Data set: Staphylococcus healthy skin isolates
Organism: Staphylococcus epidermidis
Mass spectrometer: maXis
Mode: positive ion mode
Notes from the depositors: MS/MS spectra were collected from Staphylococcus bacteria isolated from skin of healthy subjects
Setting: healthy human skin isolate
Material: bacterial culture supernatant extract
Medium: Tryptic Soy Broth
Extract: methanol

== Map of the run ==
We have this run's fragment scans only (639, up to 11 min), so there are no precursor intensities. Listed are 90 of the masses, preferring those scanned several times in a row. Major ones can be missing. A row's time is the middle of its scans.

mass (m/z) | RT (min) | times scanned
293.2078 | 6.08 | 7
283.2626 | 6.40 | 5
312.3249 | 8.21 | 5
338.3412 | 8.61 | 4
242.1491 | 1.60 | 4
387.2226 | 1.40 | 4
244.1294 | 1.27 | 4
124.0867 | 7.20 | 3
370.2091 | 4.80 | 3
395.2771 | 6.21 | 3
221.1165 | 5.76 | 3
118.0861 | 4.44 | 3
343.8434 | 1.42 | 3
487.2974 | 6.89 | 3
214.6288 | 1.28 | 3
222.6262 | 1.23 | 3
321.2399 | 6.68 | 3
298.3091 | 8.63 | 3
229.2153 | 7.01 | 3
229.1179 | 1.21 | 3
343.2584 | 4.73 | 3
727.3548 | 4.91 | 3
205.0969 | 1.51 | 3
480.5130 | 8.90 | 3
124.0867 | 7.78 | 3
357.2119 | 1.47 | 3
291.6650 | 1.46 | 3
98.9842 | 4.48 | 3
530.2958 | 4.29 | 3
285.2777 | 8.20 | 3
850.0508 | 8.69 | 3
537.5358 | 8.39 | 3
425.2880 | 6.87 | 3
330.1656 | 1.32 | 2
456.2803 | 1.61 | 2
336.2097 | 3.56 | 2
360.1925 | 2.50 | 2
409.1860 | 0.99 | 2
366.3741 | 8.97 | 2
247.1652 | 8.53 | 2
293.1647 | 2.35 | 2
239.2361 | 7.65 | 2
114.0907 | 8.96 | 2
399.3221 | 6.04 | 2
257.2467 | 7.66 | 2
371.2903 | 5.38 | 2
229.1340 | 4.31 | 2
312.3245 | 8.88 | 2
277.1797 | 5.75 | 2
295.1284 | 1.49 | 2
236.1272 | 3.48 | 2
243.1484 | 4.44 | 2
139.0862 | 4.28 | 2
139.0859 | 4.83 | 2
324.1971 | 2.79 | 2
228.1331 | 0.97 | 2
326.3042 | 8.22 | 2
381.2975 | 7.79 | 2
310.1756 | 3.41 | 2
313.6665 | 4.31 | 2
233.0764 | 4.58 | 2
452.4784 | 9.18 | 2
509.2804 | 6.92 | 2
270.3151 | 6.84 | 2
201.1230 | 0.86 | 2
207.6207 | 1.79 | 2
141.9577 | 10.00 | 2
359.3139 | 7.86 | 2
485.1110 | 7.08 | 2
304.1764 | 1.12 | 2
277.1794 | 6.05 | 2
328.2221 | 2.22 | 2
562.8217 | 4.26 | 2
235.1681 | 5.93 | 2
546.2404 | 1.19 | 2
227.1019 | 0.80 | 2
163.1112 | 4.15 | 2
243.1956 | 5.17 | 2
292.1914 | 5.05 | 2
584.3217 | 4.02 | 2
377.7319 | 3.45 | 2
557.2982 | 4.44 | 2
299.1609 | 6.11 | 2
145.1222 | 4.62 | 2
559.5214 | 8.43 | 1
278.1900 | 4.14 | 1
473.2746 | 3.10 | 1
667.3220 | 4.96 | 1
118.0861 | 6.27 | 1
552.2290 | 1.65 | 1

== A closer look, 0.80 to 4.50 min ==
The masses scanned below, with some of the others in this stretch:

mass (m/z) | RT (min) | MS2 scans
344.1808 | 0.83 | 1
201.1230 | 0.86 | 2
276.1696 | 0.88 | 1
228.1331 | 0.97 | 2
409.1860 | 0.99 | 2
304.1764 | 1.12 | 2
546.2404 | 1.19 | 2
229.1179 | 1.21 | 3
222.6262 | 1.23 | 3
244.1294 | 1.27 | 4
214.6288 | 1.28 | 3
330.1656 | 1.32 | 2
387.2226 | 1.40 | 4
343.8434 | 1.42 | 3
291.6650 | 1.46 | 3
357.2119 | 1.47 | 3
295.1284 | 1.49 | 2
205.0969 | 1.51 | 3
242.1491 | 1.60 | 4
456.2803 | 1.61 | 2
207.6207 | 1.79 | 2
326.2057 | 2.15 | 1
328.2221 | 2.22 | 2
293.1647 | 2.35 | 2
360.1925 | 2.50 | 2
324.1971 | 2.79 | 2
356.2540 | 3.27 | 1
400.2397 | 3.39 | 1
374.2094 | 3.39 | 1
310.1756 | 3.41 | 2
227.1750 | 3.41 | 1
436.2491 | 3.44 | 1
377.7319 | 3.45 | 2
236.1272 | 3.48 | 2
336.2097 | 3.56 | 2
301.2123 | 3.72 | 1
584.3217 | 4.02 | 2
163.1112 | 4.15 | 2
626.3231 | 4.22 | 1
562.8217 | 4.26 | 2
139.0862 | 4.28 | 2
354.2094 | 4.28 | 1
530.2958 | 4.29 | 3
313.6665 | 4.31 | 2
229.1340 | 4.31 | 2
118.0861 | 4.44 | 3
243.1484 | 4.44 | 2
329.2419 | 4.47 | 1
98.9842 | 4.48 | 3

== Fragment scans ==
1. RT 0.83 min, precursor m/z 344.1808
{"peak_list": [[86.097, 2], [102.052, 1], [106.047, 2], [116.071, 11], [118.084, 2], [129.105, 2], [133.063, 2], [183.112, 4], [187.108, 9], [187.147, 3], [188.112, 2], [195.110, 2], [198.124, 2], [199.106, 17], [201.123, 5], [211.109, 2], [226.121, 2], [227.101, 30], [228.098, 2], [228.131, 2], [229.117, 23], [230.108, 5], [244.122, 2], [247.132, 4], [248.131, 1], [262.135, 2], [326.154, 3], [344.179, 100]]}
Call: Likely formula C15H25N3O6 ([M+H]+, ion C15H26N3O6+).
Peak assignments:
m/z 344.179 C15H26N3O6+ (precursor)
m/z 229.117 C10H17N2O4+
m/z 228.131 C10H18N3O3+
m/z 228.098 C9H14N3O4+
m/z 227.101 C10H15N2O4+
m/z 226.121 C10H16N3O3+
m/z 211.109 C10H15N2O3+
m/z 201.123 C9H17N2O3+
m/z 199.106 C9H15N2O3+
m/z 198.124 C9H16N3O2+
m/z 187.147 C14H19+
m/z 187.108 C8H15N2O3+
m/z 183.112 C9H15N2O2+
m/z 116.071 C5H10NO2+
m/z 86.097 C5H12N+

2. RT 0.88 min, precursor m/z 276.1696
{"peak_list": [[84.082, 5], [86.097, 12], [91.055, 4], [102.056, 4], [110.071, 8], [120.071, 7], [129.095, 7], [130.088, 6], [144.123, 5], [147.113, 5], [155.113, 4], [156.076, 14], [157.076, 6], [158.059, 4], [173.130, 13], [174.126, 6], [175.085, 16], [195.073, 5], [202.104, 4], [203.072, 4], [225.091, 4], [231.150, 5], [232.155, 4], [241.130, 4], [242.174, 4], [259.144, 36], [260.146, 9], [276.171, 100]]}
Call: Tentative composition C15H22N3O2+.
Peak assignments:
m/z 276.171 C15H22N3O2+ (precursor)
m/z 259.144 C15H19N2O2+ loss of NH3
m/z 231.150 C14H19N2O+ loss of CH3NO
m/z 175.085 C10H11N2O+
m/z 174.126 C12H16N+
m/z 158.059 C10H8NO+
m/z 157.076 C10H9N2+
m/z 156.076 C6H10N3O2+
m/z 147.113 C6H15N2O2+
m/z 130.088 C6H12NO2+
m/z 110.071 C5H8N3+
m/z 102.056 C4H8NO2+
m/z 91.055 C7H7+
m/z 86.097 C5H12N+
m/z 84.082 C5H10N+

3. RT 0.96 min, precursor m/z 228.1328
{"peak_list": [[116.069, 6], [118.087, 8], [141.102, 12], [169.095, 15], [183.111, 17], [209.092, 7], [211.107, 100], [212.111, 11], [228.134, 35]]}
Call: Likely formula C10H17N3O3 ([M+H]+, ion C10H18N3O3+).
Structure candidates for C10H17N3O3 [M+H]+, most likely first:
Cordycedipeptide A, CCC(C)C1NC(=O)C(CC(N)=O)NC1=O (34%)
CC(C)CC1NC(=O)C(CC(N)=O)NC1=O (12%)
other (54%)
Peak assignments:
m/z 228.134 C10H18N3O3+ (precursor)
m/z 211.107 C10H15N2O3+ loss of NH3
m/z 183.111 C9H15N2O2+ loss of CH3NO
m/z 169.095 C8H13N2O2+ loss of C2H5NO
m/z 141.102 C7H13N2O+ loss of C3H5NO2
m/z 118.087 C5H12NO2+
m/z 116.069 C5H10NO2+

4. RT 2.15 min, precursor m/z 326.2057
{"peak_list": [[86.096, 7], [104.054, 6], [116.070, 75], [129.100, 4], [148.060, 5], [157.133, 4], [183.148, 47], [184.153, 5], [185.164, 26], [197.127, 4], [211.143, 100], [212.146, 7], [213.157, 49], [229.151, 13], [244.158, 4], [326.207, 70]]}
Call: Likely formula C16H27N3O4 ([M+H]+, ion C16H28N3O4+).
Structure candidates for C16H27N3O4 [M+H]+, most likely first:
Pro-Ile-Pro, CCC(C)C(NC(=O)C1CCCN1)C(=O)N1CCCC1C(=O)O (22%)
Pro-Leu-Pro, CC(C)CC(NC(=O)C1CCCN1)C(=O)N1CCCC1C(=O)O (11%)
Ile-Pro-Pro, CCC(C)C(N)C(=O)N1CCCC1C(=O)N1CCCC1C(=O)O (7%)
other (60%)
Peak assignments:
m/z 326.207 C16H28N3O4+ (precursor)
m/z 211.143 C11H19N2O2+
m/z 197.127 C10H17N2O2+
m/z 185.164 C10H21N2O+
m/z 183.148 C10H19N2O+
m/z 157.133 C8H17N2O+
m/z 148.060 C5H10NO4+
m/z 116.070 C5H10NO2+
m/z 86.096 C5H12N+

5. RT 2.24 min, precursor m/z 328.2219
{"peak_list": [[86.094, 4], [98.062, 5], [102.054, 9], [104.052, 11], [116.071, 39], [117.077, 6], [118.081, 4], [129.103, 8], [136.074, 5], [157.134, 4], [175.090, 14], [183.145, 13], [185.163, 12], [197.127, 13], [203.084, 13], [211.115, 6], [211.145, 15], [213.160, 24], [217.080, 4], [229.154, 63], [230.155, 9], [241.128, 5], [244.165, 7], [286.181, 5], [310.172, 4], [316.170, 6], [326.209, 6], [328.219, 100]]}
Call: Likely formula C16H29N3O4 ([M+H]+, ion C16H30N3O4+).
Structure candidates for C16H29N3O4 [M+H]+, most likely first:
Val-Leu-Pro, CC(C)CC(NC(=O)C(N)C(C)C)C(=O)N1CCCC1C(=O)O (6%)
Diprotin B, CC(C)CC(NC(=O)C1CCCN1C(=O)C(N)C(C)C)C(=O)O (5%)
Ile-Val-Pro, CCC(C)C(N)C(=O)NC(C(=O)N1CCCC1C(=O)O)C(C)C (3%)
other (86%)
Peak assignments:
m/z 328.219 C16H30N3O4+ (precursor)
m/z 244.165 C11H22N3O3+ loss of C5H8O
m/z 229.154 C11H21N2O3+ loss of C5H9NO
m/z 213.160 C11H21N2O2+
m/z 211.145 C11H19N2O2+
m/z 197.127 C10H17N2O2+
m/z 185.163 C10H21N2O+
m/z 157.134 C8H17N2O+
m/z 136.074 C8H10NO+
m/z 129.103 C6H13N2O+
m/z 116.071 C5H10NO2+
m/z 102.054 C4H8NO2+

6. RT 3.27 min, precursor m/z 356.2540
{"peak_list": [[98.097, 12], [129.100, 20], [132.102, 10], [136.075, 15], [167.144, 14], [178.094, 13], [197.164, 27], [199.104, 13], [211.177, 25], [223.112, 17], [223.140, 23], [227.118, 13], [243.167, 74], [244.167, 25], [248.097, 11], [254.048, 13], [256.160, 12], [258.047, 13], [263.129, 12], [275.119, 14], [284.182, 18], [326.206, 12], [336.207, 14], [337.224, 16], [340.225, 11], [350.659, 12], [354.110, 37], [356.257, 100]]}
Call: The ion is C18H34N3O4+. A better scan would help confirm this.

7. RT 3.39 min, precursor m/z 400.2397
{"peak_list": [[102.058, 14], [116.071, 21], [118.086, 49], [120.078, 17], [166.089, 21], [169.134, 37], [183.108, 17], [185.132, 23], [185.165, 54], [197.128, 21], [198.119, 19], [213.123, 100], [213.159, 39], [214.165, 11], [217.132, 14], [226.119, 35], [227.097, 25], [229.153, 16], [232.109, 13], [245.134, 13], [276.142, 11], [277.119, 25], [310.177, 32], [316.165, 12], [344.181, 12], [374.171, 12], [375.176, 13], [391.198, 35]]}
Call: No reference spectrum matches. No formula scored well. Precursor loses C4H8 to 344.181. Fragments with one fitting formula: 118.086 C5H12NO2+, 116.071 C5H10NO2+.

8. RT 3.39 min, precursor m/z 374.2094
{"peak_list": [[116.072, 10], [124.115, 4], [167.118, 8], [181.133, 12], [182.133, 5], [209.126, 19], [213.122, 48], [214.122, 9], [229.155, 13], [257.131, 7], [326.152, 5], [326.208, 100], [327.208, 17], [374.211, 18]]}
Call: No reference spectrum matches. No formula scored well. Precursor loses CH4S to 326.208. Fragments with one fitting formula: 116.072 C5H10NO2+.

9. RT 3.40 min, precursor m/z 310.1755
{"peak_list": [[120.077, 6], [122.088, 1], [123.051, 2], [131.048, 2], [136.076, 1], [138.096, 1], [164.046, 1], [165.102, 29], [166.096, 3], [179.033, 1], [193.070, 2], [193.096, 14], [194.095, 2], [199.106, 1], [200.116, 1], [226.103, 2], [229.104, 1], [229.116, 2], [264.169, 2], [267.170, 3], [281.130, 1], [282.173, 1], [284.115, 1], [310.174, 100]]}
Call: Likely formula C15H23N3O4 ([M+H]+, ion C15H24N3O4+). A better scan would help confirm this.
Peak assignments:
m/z 310.174 C15H24N3O4+ (precursor)
m/z 267.170 C14H23N2O3+ loss of HNCO
m/z 264.169 C14H22N3O2+ loss of CH2O2
m/z 229.116 C10H17N2O4+ loss of C5H7N
m/z 199.106 C9H15N2O3+
m/z 194.095 C14H12N+
m/z 193.096 C10H13N2O2+
m/z 179.033 C9H7O4+
m/z 166.096 C8H12N3O+
m/z 165.102 C9H13N2O+
m/z 164.046 C7H6N3O2+
m/z 136.076 C8H10NO+
m/z 131.048 C9H7O+
m/z 120.077 C3H10N3O2+

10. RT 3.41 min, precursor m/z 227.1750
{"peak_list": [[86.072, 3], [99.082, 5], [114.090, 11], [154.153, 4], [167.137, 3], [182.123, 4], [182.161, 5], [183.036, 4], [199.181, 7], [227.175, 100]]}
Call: Tentative composition C12H23N2O2+.
Peak assignments:
m/z 227.175 C12H23N2O2+ (precursor)
m/z 199.181 C11H23N2O+ loss of CO
m/z 114.090 C6H12NO+
m/z 99.082 C6H11O+

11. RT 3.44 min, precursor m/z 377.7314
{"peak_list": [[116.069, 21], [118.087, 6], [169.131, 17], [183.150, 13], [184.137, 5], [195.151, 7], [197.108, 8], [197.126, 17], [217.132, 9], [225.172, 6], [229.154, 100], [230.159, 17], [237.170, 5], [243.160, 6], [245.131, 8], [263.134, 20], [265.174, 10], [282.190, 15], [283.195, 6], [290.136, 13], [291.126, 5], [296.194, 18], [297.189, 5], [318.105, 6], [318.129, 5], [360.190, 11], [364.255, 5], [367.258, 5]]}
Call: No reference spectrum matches. No formula scored well. Fragments with one fitting formula: 118.087 C5H12NO2+, 116.069 C5H10NO2+.

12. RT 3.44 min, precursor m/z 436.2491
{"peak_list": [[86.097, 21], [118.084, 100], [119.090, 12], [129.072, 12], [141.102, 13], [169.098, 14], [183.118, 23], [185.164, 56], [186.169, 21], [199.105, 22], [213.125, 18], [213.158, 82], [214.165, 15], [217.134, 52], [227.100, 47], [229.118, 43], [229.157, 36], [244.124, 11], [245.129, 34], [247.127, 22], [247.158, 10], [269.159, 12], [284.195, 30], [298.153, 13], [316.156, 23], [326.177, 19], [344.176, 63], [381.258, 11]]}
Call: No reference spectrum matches. No formula scored well. Fragments with one fitting formula: 118.084 C5H12NO2+, 86.097 C5H12N+. Commonly read as 86.097 (leucine or isoleucine immonium), though other structures fit.

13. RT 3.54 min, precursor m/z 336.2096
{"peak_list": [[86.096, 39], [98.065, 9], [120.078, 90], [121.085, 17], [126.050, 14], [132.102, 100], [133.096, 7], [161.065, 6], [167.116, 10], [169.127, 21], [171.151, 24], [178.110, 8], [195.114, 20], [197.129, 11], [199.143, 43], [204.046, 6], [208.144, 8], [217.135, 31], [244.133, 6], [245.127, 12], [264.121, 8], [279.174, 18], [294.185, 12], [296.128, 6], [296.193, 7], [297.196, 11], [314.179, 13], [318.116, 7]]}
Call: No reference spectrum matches. No formula scored well. Fragments with one fitting formula: 171.151 C9H19N2O+, 121.085 C5H13O3+, 86.096 C5H12N+. Commonly read as 86.096 (leucine or isoleucine immonium), though other structures fit.

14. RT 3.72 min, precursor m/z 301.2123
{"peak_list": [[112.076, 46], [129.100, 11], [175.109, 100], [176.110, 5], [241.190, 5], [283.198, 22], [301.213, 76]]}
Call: Likely formula C15H28N2O4 ([M+H]+, ion C15H29N2O4+). Likely class: Carboxylic acids and derivatives.
Structure candidates for C15H28N2O4 [M+H]+, most likely first:
CCCCCCCC(=O)NC(CCCNC(C)=O)C(=O)O (in silico) (12%)
CCCCCCCC(=O)NCCCC(NC(C)=O)C(=O)O (in silico) (10%)
other (78%)
Peak assignments:
m/z 301.213 C15H29N2O4+ (precursor)
m/z 283.198 C15H27N2O3+ loss of H2O
m/z 241.190 C13H25N2O2+ loss of C2H4O2
m/z 175.109 C7H15N2O3+
m/z 112.076 C6H10NO+

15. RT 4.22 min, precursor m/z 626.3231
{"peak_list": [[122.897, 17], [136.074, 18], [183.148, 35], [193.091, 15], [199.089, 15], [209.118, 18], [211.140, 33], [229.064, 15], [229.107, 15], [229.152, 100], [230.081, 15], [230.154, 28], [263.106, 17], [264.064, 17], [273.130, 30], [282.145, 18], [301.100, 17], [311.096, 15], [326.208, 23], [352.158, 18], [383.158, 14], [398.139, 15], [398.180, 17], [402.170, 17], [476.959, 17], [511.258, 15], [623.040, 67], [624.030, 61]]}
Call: Tentative composition C31H44N7O7+. A better scan would help confirm this.
Peak assignments:
m/z 511.258 C27H35N4O6+
m/z 398.139 C14H20N7O7+
m/z 311.096 C12H15N4O6+
m/z 229.152 C11H21N2O3+
m/z 229.064 C17H9O+
m/z 211.140 C6H19N4O4+
m/z 209.118 C12H17O3+
m/z 183.148 C10H19N2O+

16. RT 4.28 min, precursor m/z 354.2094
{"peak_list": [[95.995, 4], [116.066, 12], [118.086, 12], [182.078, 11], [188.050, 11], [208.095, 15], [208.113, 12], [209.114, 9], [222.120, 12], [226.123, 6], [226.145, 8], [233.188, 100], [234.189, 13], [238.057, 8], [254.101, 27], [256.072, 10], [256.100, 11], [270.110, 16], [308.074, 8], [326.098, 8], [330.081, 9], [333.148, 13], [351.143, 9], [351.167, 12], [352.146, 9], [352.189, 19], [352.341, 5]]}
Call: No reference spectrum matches. Candidate ion formulas, none certain: C19H32NO3S+ 0.14. Fragments with one fitting formula: 118.086 C5H12NO2+.

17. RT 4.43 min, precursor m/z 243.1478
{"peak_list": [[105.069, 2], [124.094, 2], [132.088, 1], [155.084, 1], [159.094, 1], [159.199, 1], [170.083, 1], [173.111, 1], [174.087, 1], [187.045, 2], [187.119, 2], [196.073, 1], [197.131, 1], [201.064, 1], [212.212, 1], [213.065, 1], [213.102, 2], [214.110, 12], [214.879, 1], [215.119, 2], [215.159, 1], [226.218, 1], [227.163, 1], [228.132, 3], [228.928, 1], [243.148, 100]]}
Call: Tentative composition C15H19N2O+.
Peak assignments:
m/z 243.148 C15H19N2O+ (precursor)
m/z 215.119 C13H15N2O+ loss of C2H4
m/z 213.102 C13H13N2O+ loss of C2H6
m/z 155.084 C12H11+ loss of C3H8N2O
m/z 105.069 C8H9+

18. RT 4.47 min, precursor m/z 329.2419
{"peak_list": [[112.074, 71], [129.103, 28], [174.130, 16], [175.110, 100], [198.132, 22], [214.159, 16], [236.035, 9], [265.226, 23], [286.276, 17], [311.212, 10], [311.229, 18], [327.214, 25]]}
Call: Likely formula C17H32N2O4 ([M+H]+, ion C17H33N2O4+). Likely class: Carboxylic acids and derivatives.
Structure candidates for C17H32N2O4 [M+H]+, most likely first:
CCCCCCCCCC(=O)NC(CCCNC(C)=O)C(=O)O (in silico) (13%)
CCCCCCCCCC(=O)NCCCC(NC(C)=O)C(=O)O (in silico) (10%)
other (77%)
Peak assignments:
m/z 311.229 C17H31N2O3+ loss of H2O
m/z 265.226 C16H29N2O+ loss of CH2O2 + H2O
m/z 214.159 C15H20N+
m/z 175.110 C12H15O+
m/z 129.103 C6H13N2O+
m/z 112.074 C6H10NO+

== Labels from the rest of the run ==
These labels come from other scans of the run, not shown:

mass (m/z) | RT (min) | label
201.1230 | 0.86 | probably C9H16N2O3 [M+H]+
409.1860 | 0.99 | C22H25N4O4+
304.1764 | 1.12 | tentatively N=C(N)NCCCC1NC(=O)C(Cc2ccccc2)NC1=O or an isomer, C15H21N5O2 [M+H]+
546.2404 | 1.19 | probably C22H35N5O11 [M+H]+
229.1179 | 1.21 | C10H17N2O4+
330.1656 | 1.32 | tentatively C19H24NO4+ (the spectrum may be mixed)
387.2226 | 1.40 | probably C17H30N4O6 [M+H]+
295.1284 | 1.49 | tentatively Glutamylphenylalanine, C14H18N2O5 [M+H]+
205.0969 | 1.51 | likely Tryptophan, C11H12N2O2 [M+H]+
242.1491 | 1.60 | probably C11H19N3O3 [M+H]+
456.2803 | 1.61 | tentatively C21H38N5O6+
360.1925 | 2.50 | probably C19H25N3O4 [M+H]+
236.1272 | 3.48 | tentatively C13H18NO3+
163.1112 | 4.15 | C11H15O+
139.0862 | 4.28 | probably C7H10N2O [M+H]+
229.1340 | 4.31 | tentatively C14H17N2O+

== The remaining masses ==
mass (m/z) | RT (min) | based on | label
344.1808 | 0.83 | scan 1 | probably C15H25N3O6 [M+H]+
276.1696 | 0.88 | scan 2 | tentatively C15H22N3O2+
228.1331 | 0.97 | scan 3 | probably C10H17N3O3 [M+H]+
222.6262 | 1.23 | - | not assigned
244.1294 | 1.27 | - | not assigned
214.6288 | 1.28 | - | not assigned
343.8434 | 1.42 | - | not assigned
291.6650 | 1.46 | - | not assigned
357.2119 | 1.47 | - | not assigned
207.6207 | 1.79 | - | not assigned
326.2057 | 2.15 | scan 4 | probably C16H27N3O4 [M+H]+
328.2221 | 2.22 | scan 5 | probably C16H29N3O4 [M+H]+
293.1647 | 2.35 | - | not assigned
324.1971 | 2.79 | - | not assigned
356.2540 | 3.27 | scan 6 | probably C18H34N3O4+
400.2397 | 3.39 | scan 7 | not assigned
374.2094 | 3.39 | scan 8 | not assigned
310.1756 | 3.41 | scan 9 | probably C15H23N3O4 [M+H]+
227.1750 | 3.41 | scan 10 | tentatively C12H23N2O2+
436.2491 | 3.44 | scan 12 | not assigned
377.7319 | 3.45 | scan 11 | not assigned
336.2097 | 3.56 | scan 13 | not assigned
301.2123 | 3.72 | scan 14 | probably C15H28N2O4 [M+H]+
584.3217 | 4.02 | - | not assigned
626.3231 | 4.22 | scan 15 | tentatively C31H44N7O7+
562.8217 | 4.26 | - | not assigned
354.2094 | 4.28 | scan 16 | not assigned
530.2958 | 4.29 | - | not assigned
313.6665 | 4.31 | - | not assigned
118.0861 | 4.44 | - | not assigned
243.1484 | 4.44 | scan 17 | tentatively C15H19N2O+
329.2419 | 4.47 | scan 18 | probably C17H32N2O4 [M+H]+
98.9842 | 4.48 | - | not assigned